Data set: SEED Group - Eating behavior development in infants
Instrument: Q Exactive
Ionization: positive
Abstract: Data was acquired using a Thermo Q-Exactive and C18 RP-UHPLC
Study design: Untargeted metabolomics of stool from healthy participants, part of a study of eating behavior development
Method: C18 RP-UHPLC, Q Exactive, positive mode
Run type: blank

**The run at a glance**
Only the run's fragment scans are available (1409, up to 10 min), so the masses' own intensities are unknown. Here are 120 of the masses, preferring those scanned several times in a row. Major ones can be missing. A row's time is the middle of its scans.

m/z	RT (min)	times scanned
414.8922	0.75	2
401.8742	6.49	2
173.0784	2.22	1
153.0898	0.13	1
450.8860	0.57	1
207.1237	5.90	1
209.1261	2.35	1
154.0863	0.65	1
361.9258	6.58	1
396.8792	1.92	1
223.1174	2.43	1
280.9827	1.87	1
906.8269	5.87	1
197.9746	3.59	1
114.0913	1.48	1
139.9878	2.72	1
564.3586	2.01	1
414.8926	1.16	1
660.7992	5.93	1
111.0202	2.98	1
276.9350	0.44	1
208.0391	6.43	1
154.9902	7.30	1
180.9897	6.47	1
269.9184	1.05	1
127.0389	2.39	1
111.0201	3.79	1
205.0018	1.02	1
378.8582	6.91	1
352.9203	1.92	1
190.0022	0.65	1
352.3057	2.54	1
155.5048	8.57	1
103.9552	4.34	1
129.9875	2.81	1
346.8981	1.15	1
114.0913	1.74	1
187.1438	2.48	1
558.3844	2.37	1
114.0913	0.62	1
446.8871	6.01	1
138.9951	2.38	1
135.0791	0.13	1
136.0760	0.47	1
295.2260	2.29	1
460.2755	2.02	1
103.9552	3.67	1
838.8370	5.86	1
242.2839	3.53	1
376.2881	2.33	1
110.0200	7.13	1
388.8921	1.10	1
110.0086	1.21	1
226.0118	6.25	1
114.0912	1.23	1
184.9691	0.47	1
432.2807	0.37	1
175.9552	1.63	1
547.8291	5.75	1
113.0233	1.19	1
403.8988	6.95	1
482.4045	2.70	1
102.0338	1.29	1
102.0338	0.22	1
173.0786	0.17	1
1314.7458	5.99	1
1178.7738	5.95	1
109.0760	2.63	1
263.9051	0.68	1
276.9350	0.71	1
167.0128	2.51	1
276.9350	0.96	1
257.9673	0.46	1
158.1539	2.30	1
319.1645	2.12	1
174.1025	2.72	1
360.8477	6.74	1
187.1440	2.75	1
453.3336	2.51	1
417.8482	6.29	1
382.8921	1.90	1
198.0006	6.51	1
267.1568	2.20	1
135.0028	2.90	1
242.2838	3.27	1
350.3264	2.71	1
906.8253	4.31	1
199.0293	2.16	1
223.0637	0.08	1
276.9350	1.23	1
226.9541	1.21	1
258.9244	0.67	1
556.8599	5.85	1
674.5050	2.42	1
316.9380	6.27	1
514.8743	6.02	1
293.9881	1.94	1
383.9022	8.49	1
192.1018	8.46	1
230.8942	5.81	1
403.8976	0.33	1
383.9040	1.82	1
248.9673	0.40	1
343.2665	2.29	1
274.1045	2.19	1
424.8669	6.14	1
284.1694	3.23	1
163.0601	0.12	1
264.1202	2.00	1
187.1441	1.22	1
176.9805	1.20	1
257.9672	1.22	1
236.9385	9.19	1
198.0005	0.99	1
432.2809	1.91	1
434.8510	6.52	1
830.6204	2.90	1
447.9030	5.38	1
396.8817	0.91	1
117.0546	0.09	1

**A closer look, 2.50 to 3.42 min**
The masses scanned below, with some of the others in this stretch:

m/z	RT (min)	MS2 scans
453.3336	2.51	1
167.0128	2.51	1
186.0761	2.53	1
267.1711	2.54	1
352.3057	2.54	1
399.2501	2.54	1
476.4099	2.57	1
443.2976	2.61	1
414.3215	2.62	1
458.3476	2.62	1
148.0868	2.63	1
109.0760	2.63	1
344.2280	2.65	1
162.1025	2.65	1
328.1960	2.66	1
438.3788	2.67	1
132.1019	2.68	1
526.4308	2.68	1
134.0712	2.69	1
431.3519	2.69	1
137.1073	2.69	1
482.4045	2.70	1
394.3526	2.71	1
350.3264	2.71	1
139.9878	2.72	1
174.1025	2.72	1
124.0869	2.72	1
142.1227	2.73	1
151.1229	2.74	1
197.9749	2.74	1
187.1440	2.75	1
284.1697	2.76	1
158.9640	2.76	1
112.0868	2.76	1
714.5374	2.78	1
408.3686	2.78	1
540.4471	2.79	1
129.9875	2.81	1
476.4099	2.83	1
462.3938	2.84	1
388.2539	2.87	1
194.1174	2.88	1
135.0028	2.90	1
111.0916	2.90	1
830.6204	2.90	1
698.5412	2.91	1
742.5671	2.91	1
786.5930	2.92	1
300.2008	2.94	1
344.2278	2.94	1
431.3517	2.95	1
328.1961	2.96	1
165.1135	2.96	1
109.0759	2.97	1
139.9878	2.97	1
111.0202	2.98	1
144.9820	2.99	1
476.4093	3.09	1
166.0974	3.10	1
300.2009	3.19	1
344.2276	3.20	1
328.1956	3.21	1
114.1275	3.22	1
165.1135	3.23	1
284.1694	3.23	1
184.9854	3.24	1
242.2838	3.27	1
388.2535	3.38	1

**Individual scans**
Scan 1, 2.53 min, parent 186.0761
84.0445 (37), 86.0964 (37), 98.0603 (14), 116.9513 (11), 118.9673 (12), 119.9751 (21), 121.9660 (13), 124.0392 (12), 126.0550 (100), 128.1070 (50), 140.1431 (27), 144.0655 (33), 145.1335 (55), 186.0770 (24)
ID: Ion formula C8H12NO4+; adduct and structure open. (p = 1.00).
Peak formulas, by exact mass:
- 84.0445 = C4H6NO+
- 86.0964 = C5H12N+
- 98.0603 = C5H8NO+
- 124.0392 = C6H6NO2+
- 126.0550 = C6H8NO2+
- 144.0655 = C6H10NO3+
- 186.0770 = C8H12NO4+ (precursor)

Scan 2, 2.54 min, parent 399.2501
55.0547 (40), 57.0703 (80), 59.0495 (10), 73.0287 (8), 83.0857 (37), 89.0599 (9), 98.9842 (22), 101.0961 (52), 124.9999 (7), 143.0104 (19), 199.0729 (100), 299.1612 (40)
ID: [M+H]+ of C18H39O7P: Tri(butoxyethyl)phosphate, CCCCOCCOP(=O)(OCCOCCCC)OCCOCCCC, or an isomer much like it. (p = 0.96). Class: Organic phosphoric acids and derivatives.
Possible structures for C18H39O7P [M+H]+ (probability):
- Tri(butoxyethyl)phosphate, CCCCOCCOP(=O)(OCCOCCCC)OCCOCCCC, p=0.48
- other, p=0.52
Peak formulas, by exact mass:
- 55.0547 = C4H7+
- 57.0703 = C4H9+
- 59.0495 = C3H7O+
- 73.0287 = C3H5O2+
- 83.0857 = C6H11+
- 89.0599 = C4H9O2+
- 98.9842 = H4O4P+
- 101.0961 = C6H13O+
- 124.9999 = C2H6O4P+
- 143.0104 = C2H8O5P+
- 199.0729 = C6H16O5P+
- 299.1612 = C12H28O6P+

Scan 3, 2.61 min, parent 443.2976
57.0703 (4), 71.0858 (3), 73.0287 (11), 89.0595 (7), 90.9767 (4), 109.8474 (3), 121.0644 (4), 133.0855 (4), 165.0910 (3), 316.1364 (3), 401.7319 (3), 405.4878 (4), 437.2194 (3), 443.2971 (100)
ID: Candidate ion formulas, none certain: C22H44NaO7+ 0.10; C24H43O7+ 0.09. By mass alone: 89.0595 C4H9O2+, 73.0287 C3H5O2+, 71.0858 C5H11+, 57.0703 C4H9+. Possible markers: 89.0595 (polyethylene glycol unit).

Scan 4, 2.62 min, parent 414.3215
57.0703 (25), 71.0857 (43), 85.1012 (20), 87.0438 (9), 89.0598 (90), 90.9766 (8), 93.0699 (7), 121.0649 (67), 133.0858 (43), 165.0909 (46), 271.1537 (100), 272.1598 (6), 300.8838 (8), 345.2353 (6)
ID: Tentatively nonoxynol 4, CCCCCCCCCc1ccc(OCCOCCOCCOCCO)cc1 or a related isomer (C23H40O5, [M+NH4]+). (p = 0.51).
Peak formulas, by exact mass:
- 57.0703 = C4H9+
- 71.0857 = C5H11+
- 85.1012 = C6H13+
- 87.0438 = C4H7O2+
- 93.0699 = C7H9+
- 121.0649 = C8H9O+
- 165.0909 = C10H13O2+
- 271.1537 = C14H23O5+

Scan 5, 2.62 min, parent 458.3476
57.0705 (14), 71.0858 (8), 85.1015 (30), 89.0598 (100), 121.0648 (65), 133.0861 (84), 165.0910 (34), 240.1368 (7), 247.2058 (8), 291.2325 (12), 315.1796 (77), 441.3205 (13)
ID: Ion formula C25H48NO6+; adduct and structure open. (p = 1.00). Class: Benzene and substituted derivatives.
Peak formulas, by exact mass:
- 57.0705 = C4H9+
- 71.0858 = C5H11+
- 85.1015 = C6H13+
- 121.0648 = C8H9O+
- 165.0910 = C10H13O2+
- 247.2058 = C17H27O+
- 315.1796 = C16H27O6+
- 441.3205 = C25H45O6+

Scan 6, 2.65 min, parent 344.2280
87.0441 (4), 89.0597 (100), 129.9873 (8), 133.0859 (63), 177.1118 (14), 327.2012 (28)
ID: [M+NH4]+ of C14H30O8: heptaethylene glycol, OCCOCCOCCOCCOCCOCCOCCO. (p = 0.96). Class: Organooxygen compounds.
Possible structures for C14H30O8 [M+NH4]+ (probability):
- heptaethylene glycol, OCCOCCOCCOCCOCCOCCOCCO, p=0.96
- other, p=0.04
Peak formulas, by exact mass:
- 87.0441 = C4H7O2+
- 89.0597 = C4H9O2+ from *CCOCCO
- 133.0859 = C6H13O3+ from *CCOCCOCCO
- 177.1118 = C8H17O4+ from *CCOCCOCCOCCO
- 327.2012 = C14H31O8+

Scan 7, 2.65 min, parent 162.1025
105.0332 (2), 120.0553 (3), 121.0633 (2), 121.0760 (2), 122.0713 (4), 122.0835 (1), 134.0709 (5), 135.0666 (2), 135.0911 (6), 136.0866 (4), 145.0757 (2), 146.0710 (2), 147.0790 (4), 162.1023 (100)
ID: Ion formula C9H12N3+; adduct and structure open. (p = 0.98).
Peak formulas, by exact mass:
- 120.0553 = C6H6N3+
- 121.0633 = C6H7N3+•
- 121.0760 = C7H9N2+
- 122.0713 = C6H8N3+
- 122.0835 = C7H10N2+•
- 134.0709 = C7H8N3+
- 135.0911 = C8H11N2+
- 136.0866 = C7H10N3+
- 145.0757 = C9H9N2+
- 146.0710 = C8H8N3+
- 147.0790 = C8H9N3+•
- 162.1023 = C9H12N3+ (precursor)

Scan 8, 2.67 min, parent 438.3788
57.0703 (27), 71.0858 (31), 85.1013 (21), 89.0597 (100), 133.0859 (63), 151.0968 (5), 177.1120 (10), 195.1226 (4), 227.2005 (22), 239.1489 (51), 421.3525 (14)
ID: C23H52NO6+; most likely C23H48O6 as [M+NH4]+. No structure assigned. (p = 0.99). Class: Organooxygen compounds.
Peak formulas, by exact mass:
- 57.0703 = C4H9+
- 71.0858 = C5H11+
- 85.1013 = C6H13+
- 151.0968 = C6H15O4+
- 195.1226 = C8H19O5+
- 227.2005 = C14H27O2+
- 239.1489 = C10H23O6+
- 421.3525 = C23H49O6+

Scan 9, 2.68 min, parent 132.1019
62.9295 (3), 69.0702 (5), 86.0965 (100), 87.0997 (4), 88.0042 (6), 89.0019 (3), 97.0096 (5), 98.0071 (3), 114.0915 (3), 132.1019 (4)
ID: C6H14NO2+; most likely C6H13NO2 as [M+H]+. No structure assigned. (p = 0.99). Class: Carboxylic acids and derivatives.
Possible structures for C6H13NO2 [M+H]+ (probability):
- Leucine, CC(C)CC(N)C(=O)O, p=0.07
- Isoleucine, CCC(C)C(N)C(=O)O, p=0.06
- Norleucine, CCCCC(N)C(=O)O, p=0.04
- other, p=0.83
Peak formulas, by exact mass:
- 69.0702 = C5H9+
- 86.0965 = C5H12N+
- 132.1019 = C6H14NO2+ (precursor)

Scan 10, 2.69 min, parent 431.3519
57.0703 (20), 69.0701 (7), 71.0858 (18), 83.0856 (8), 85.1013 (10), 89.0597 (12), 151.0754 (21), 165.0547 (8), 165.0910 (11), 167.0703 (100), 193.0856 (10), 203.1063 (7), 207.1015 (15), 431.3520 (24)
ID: Ion formula C28H47O3+; adduct and structure open. (p = 0.99). Class: Prenol lipids.
Peak formulas, by exact mass:
- 57.0703 = C4H9+
- 69.0701 = C5H9+
- 71.0858 = C5H11+
- 83.0856 = C6H11+
- 85.1013 = C6H13+
- 151.0754 = C9H11O2+
- 165.0547 = C9H9O3+
- 165.0910 = C10H13O2+
- 167.0703 = C9H11O3+
- 193.0856 = C11H13O3+
- 203.1063 = C13H15O2+
- 207.1015 = C12H15O3+
- 431.3520 = C28H47O3+ (precursor)

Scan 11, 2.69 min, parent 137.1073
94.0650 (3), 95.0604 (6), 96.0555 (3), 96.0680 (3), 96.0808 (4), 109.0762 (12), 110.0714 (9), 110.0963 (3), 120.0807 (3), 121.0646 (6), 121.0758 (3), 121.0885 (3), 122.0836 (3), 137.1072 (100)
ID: Ion formula C8H13N2+; adduct and structure open. (p = 0.98).
Peak formulas, by exact mass:
- 94.0650 = C6H8N+
- 95.0604 = C5H7N2+
- 96.0808 = C6H10N+
- 109.0762 = C6H9N2+
- 110.0963 = C7H12N+
- 120.0807 = C8H10N+
- 121.0758 = C7H9N2+
- 121.0885 = C8H11N+•
- 122.0836 = C7H10N2+•
- 137.1072 = C8H13N2+ (precursor)

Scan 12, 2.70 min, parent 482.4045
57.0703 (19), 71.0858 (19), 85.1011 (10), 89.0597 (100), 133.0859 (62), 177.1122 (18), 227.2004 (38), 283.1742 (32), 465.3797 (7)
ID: C25H56NO7+; most likely C25H52O7 as [M+NH4]+. No structure assigned. (p = 0.94). Class: Organooxygen compounds.
Peak formulas, by exact mass:
- 57.0703 = C4H9+
- 71.0858 = C5H11+
- 85.1011 = C6H13+
- 227.2004 = C14H27O2+
- 283.1742 = C12H27O7+
- 465.3797 = C25H53O7+

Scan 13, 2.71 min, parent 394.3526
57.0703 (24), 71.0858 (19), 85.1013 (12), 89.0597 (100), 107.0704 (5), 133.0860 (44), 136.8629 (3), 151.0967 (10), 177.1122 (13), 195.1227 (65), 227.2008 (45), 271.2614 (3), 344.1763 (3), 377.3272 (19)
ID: C21H48NO5+; most likely C21H44O5 as [M+NH4]+. No structure assigned. (p = 0.94). Class: Organooxygen compounds.
Possible structures for C21H44O5 [M+NH4]+ (probability):
- 2-[2-[2-(2-tridecoxyethoxy)ethoxy]ethoxy]ethanol, CCCCCCCCCCCCCOCCOCCOCCOCCO, p=0.09
- 2-[2-[2-(2-tridecan-7-yloxyethoxy)ethoxy]ethoxy]ethanol, CCCCCCC(CCCCCC)OCCOCCOCCOCCO, p=0.06
- CCCCCCCCCCCC(C)OCCOCCOCCOCCO (in silico), p=0.04
- other, p=0.81
Peak formulas, by exact mass:
- 57.0703 = C4H9+
- 71.0858 = C5H11+
- 85.1013 = C6H13+
- 107.0704 = C4H11O3+
- 151.0967 = C6H15O4+
- 195.1227 = C8H19O5+
- 377.3272 = C21H45O5+

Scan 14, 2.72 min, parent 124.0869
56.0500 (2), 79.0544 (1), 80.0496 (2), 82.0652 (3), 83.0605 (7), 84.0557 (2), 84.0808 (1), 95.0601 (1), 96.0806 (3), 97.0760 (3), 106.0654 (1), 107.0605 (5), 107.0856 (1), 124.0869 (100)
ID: Ion formula C6H10N3+; adduct and structure open. (p = 1.00). Class: Diazines.
Peak formulas, by exact mass:
- 56.0500 = C3H6N+
- 80.0496 = C5H6N+
- 82.0652 = C5H8N+
- 83.0605 = C4H7N2+
- 84.0557 = C3H6N3+
- 84.0808 = C5H10N+
- 95.0601 = C5H7N2+
- 97.0760 = C5H9N2+
- 107.0605 = C6H7N2+
- 124.0869 = C6H10N3+ (precursor)

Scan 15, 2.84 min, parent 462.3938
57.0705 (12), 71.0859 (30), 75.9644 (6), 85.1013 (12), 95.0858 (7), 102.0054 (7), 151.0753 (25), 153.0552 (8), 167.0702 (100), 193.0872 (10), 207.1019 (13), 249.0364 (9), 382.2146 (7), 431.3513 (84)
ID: Best formula C29H51NO3 as [M+H]+; not identified further.
Peak formulas, by exact mass:
- 57.0705 = C4H9+
- 71.0859 = C5H11+
- 85.1013 = C6H13+
- 95.0858 = C7H11+
- 151.0753 = C9H11O2+
- 153.0552 = C8H9O3+
- 167.0702 = C9H11O3+
- 207.1019 = C12H15O3+
- 431.3513 = C28H47O3+

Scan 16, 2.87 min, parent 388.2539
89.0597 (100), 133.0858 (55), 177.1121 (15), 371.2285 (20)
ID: [M+NH4]+ of C16H34O9: Octaethylene glycol, OCCOCCOCCOCCOCCOCCOCCOCCO. (p = 0.90). Class: Organooxygen compounds.
Possible structures for C16H34O9 [M+NH4]+ (probability):
- Octaethylene glycol, OCCOCCOCCOCCOCCOCCOCCOCCO, p=0.90
- other, p=0.10
Peak formulas, by exact mass:
- 89.0597 = C4H9O2+ from *CCOCCO
- 133.0858 = C6H13O3+ from *CCOCCOCCO
- 177.1121 = C8H17O4+ from *CCOCCOCCOCCO
- 371.2285 = C16H35O9+

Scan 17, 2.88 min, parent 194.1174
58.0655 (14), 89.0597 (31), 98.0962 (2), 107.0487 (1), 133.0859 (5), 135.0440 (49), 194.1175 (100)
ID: Ion formula C11H16NO2+; adduct and structure open. (p = 1.00).
Possible structures for C11H16NO2 [M]+ (probability):
- (4-carboxyphenyl)methyl-trimethylazanium, C[N+](C)(C)Cc1ccc(C(=O)O)cc1, p=0.15
- other, p=0.85
Peak formulas, by exact mass:
- 58.0655 = C3H8N+
- 98.0962 = C6H12N+
- 135.0440 = C8H7O2+
- 194.1175 = C11H16NO2+ (precursor)

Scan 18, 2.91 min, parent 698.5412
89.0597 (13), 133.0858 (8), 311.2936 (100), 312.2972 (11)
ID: C36H76NO11+; most likely C36H72O11 as [M+NH4]+. No structure assigned. (p = 0.99). Class: Fatty Acyls.
Possible structures for C36H72O11 [M+NH4]+ (probability):
- CCCCCCCCCCCCCCCCCC(=O)OCCOCCOCCOCCOCCOCCOCCOCCOCCO, p=0.52
- other, p=0.48
Peak formulas, by exact mass:
- 89.0597 = C4H9O2+
- 133.0858 = C6H13O3+
- 311.2936 = C20H39O2+

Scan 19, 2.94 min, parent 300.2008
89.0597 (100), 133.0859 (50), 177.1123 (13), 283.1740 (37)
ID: [M+NH4]+ of C12H26O7: Hexaethylene glycol, OCCOCCOCCOCCOCCOCCO. (p = 0.94). Class: Organooxygen compounds.
Possible structures for C12H26O7 [M+NH4]+ (probability):
- Hexaethylene glycol, OCCOCCOCCOCCOCCOCCO, p=0.94
- other, p=0.06
Peak formulas, by exact mass:
- 89.0597 = C4H9O2+ from *CCOCCO
- 133.0859 = C6H13O3+ from *CCOCCOCCO
- 283.1740 = C12H27O7+

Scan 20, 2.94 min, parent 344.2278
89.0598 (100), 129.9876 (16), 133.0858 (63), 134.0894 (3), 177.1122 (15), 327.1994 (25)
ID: [M+NH4]+ of C14H30O8: heptaethylene glycol, OCCOCCOCCOCCOCCOCCOCCO. (p = 0.95). Class: Organooxygen compounds.
Possible structures for C14H30O8 [M+NH4]+ (probability):
- heptaethylene glycol, OCCOCCOCCOCCOCCOCCOCCO, p=0.95
- other, p=0.05
Peak formulas, by exact mass:
- 89.0598 = C4H9O2+ from *CCOCCO
- 133.0858 = C6H13O3+ from *CCOCCOCCO
- 177.1122 = C8H17O4+ from *CCOCCOCCOCCO

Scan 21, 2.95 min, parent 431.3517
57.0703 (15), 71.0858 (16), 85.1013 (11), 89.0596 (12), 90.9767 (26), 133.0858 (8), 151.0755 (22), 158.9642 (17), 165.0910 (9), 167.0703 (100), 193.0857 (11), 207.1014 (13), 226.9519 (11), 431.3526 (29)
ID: Ion formula C28H47O3+; adduct and structure open. (p = 0.99).
Peak formulas, by exact mass:
- 57.0703 = C4H9+
- 71.0858 = C5H11+
- 85.1013 = C6H13+
- 151.0755 = C9H11O2+
- 165.0910 = C10H13O2+
- 167.0703 = C9H11O3+
- 193.0857 = C11H13O3+
- 207.1014 = C12H15O3+
- 431.3526 = C28H47O3+ (precursor)

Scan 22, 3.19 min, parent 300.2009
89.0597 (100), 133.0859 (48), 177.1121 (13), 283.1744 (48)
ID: [M+NH4]+ of C12H26O7: Hexaethylene glycol, OCCOCCOCCOCCOCCOCCO. (p = 0.94). Class: Organooxygen compounds.
Possible structures for C12H26O7 [M+NH4]+ (probability):
- Hexaethylene glycol, OCCOCCOCCOCCOCCOCCO, p=0.94
- other, p=0.06
Peak formulas, by exact mass:
- 89.0597 = C4H9O2+ from *CCOCCO
- 133.0859 = C6H13O3+ from *CCOCCOCCO
- 283.1744 = C12H27O7+

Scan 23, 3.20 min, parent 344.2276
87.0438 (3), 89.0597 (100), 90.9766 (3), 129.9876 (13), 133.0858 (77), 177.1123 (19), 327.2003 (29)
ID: [M+NH4]+ of C14H30O8: heptaethylene glycol, OCCOCCOCCOCCOCCOCCOCCO. (p = 0.95). Class: Organooxygen compounds.
Possible structures for C14H30O8 [M+NH4]+ (probability):
- heptaethylene glycol, OCCOCCOCCOCCOCCOCCOCCO, p=0.95
- other, p=0.05
Peak formulas, by exact mass:
- 89.0597 = C4H9O2+ from *CCOCCO
- 133.0858 = C6H13O3+ from *CCOCCOCCO
- 177.1123 = C8H17O4+ from *CCOCCOCCOCCO
- 327.2003 = C14H31O8+

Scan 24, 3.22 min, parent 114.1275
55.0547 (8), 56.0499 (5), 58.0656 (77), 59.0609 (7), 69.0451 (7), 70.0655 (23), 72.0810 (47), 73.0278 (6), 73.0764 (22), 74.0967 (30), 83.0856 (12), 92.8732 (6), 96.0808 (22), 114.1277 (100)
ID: C7H16N+; most likely C7H15N as [M+H]+. No structure assigned. (p = 0.91).
Peak formulas, by exact mass:
- 55.0547 = C4H7+
- 56.0499 = C3H6N+
- 58.0656 = C3H8N+
- 70.0655 = C4H8N+
- 72.0810 = C4H10N+
- 74.0967 = C4H12N+
- 83.0856 = C6H11+
- 114.1277 = C7H16N+ (precursor)

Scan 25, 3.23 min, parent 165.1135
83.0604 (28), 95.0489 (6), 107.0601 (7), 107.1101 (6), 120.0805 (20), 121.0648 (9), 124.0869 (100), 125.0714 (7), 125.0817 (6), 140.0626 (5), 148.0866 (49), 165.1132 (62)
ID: Ion formula C8H13N4+; adduct and structure open. (p = 1.00).
Peak formulas, by exact mass:
- 83.0604 = C4H7N2+
- 107.0601 = C6H7N2+
- 124.0869 = C6H10N3+
- 125.0817 = C5H9N4+
- 148.0866 = C8H10N3+
- 165.1132 = C8H13N4+ (precursor)

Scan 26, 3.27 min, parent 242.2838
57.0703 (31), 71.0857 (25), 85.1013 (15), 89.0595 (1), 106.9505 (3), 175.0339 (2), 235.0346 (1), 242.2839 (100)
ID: Ion formula C16H36N+; adduct and structure open. (p = 1.00). Class: Organonitrogen compounds.
Peak formulas, by exact mass:
- 57.0703 = C4H9+
- 71.0857 = C5H11+
- 85.1013 = C6H13+
- 242.2839 = C16H36N+ (precursor)

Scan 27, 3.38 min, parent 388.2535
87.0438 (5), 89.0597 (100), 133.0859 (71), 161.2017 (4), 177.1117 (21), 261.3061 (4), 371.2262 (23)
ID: [M+NH4]+ of C16H34O9: Octaethylene glycol, OCCOCCOCCOCCOCCOCCOCCOCCO. (p = 0.90). Class: Organooxygen compounds.
Possible structures for C16H34O9 [M+NH4]+ (probability):
- Octaethylene glycol, OCCOCCOCCOCCOCCOCCOCCOCCO, p=0.90
- other, p=0.10
Peak formulas, by exact mass:
- 87.0438 = C4H7O2+
- 89.0597 = C4H9O2+ from *CCOCCO
- 133.0859 = C6H13O3+ from *CCOCCOCCO
- 177.1117 = C8H17O4+ from *CCOCCOCCOCCO
- 371.2262 = C16H35O9+

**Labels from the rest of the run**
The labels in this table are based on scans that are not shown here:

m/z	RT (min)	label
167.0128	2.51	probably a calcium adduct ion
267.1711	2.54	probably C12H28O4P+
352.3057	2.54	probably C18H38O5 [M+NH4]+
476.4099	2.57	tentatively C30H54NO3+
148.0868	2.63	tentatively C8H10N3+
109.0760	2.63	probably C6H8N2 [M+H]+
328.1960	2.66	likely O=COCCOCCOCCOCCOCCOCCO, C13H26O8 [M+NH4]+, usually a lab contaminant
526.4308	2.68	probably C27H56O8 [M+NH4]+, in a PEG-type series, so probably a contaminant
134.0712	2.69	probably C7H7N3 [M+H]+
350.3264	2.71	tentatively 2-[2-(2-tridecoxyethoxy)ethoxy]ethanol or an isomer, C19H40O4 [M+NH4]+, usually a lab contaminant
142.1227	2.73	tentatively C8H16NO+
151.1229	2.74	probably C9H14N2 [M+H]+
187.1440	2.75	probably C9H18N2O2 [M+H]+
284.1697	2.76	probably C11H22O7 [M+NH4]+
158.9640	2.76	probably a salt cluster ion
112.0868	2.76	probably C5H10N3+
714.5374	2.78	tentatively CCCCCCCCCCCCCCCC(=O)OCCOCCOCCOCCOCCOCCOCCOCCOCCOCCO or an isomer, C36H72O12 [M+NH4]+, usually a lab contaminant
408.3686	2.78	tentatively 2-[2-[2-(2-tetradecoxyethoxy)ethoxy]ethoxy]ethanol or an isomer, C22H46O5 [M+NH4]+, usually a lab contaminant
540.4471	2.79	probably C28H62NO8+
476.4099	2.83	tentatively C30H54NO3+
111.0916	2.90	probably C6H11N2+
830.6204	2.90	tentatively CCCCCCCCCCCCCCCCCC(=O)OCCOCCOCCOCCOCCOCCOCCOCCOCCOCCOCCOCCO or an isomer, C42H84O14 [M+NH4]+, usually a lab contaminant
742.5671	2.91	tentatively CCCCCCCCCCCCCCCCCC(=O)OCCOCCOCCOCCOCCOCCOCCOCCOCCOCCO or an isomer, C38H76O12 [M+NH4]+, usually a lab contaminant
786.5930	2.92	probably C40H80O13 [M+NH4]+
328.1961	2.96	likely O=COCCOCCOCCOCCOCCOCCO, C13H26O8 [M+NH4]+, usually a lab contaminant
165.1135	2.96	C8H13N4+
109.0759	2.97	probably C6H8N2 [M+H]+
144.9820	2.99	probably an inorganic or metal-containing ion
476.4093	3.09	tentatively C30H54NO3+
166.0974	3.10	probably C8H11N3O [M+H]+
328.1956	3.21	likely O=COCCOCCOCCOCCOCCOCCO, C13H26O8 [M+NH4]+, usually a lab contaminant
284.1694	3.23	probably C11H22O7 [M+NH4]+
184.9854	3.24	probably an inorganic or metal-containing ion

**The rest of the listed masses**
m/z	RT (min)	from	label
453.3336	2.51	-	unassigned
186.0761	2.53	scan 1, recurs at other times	C8H12NO4+ (perhaps background, or a peak's tail)
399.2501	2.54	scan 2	Tri(butoxyethyl)phosphate or an isomer, C18H39O7P [M+H]+, usually a lab contaminant
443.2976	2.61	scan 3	unassigned
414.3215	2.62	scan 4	tentatively nonoxynol 4 or an isomer, C23H40O5 [M+NH4]+, usually a lab contaminant
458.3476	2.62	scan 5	C25H48NO6+
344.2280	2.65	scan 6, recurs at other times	heptaethylene glycol, C14H30O8 [M+NH4]+, usually a lab contaminant (perhaps background, or a peak's tail)
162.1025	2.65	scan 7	C9H12N3+
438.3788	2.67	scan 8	probably C23H48O6 [M+NH4]+, in a PEG-type series, so probably a contaminant
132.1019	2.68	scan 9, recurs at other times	probably C6H13NO2 [M+H]+ (perhaps background, or a peak's tail)
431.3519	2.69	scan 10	C28H47O3+
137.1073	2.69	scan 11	C8H13N2+
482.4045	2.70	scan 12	probably C25H52O7 [M+NH4]+, in a PEG-type series, so probably a contaminant
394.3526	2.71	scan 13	probably C21H44O5 [M+NH4]+, in a PEG-type series, so probably a contaminant
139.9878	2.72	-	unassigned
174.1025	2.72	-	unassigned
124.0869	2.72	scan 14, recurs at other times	C6H10N3+ (perhaps background, or a peak's tail)
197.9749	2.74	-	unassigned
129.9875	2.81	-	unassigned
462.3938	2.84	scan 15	probably C29H51NO3 [M+H]+
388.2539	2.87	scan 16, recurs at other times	Octaethylene glycol, C16H34O9 [M+NH4]+, usually a lab contaminant (perhaps background, or a peak's tail)
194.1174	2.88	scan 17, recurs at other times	C11H16NO2+ (perhaps background, or a peak's tail)
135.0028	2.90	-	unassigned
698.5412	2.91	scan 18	probably C36H72O11 [M+NH4]+
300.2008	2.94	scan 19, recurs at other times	Hexaethylene glycol, C12H26O7 [M+NH4]+, usually a lab contaminant (perhaps background, or a peak's tail)
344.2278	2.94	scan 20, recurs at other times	heptaethylene glycol, C14H30O8 [M+NH4]+, usually a lab contaminant (perhaps background, or a peak's tail)
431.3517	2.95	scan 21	C28H47O3+
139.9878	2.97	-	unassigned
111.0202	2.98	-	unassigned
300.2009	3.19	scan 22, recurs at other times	Hexaethylene glycol, C12H26O7 [M+NH4]+, usually a lab contaminant (perhaps background, or a peak's tail)
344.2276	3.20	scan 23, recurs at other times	heptaethylene glycol, C14H30O8 [M+NH4]+, usually a lab contaminant (perhaps background, or a peak's tail)
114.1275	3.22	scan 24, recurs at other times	probably C7H15N [M+H]+ (perhaps background, or a peak's tail)
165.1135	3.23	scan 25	C8H13N4+
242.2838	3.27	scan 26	C16H36N+
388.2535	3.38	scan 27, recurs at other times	Octaethylene glycol, C16H34O9 [M+NH4]+, usually a lab contaminant (perhaps background, or a peak's tail)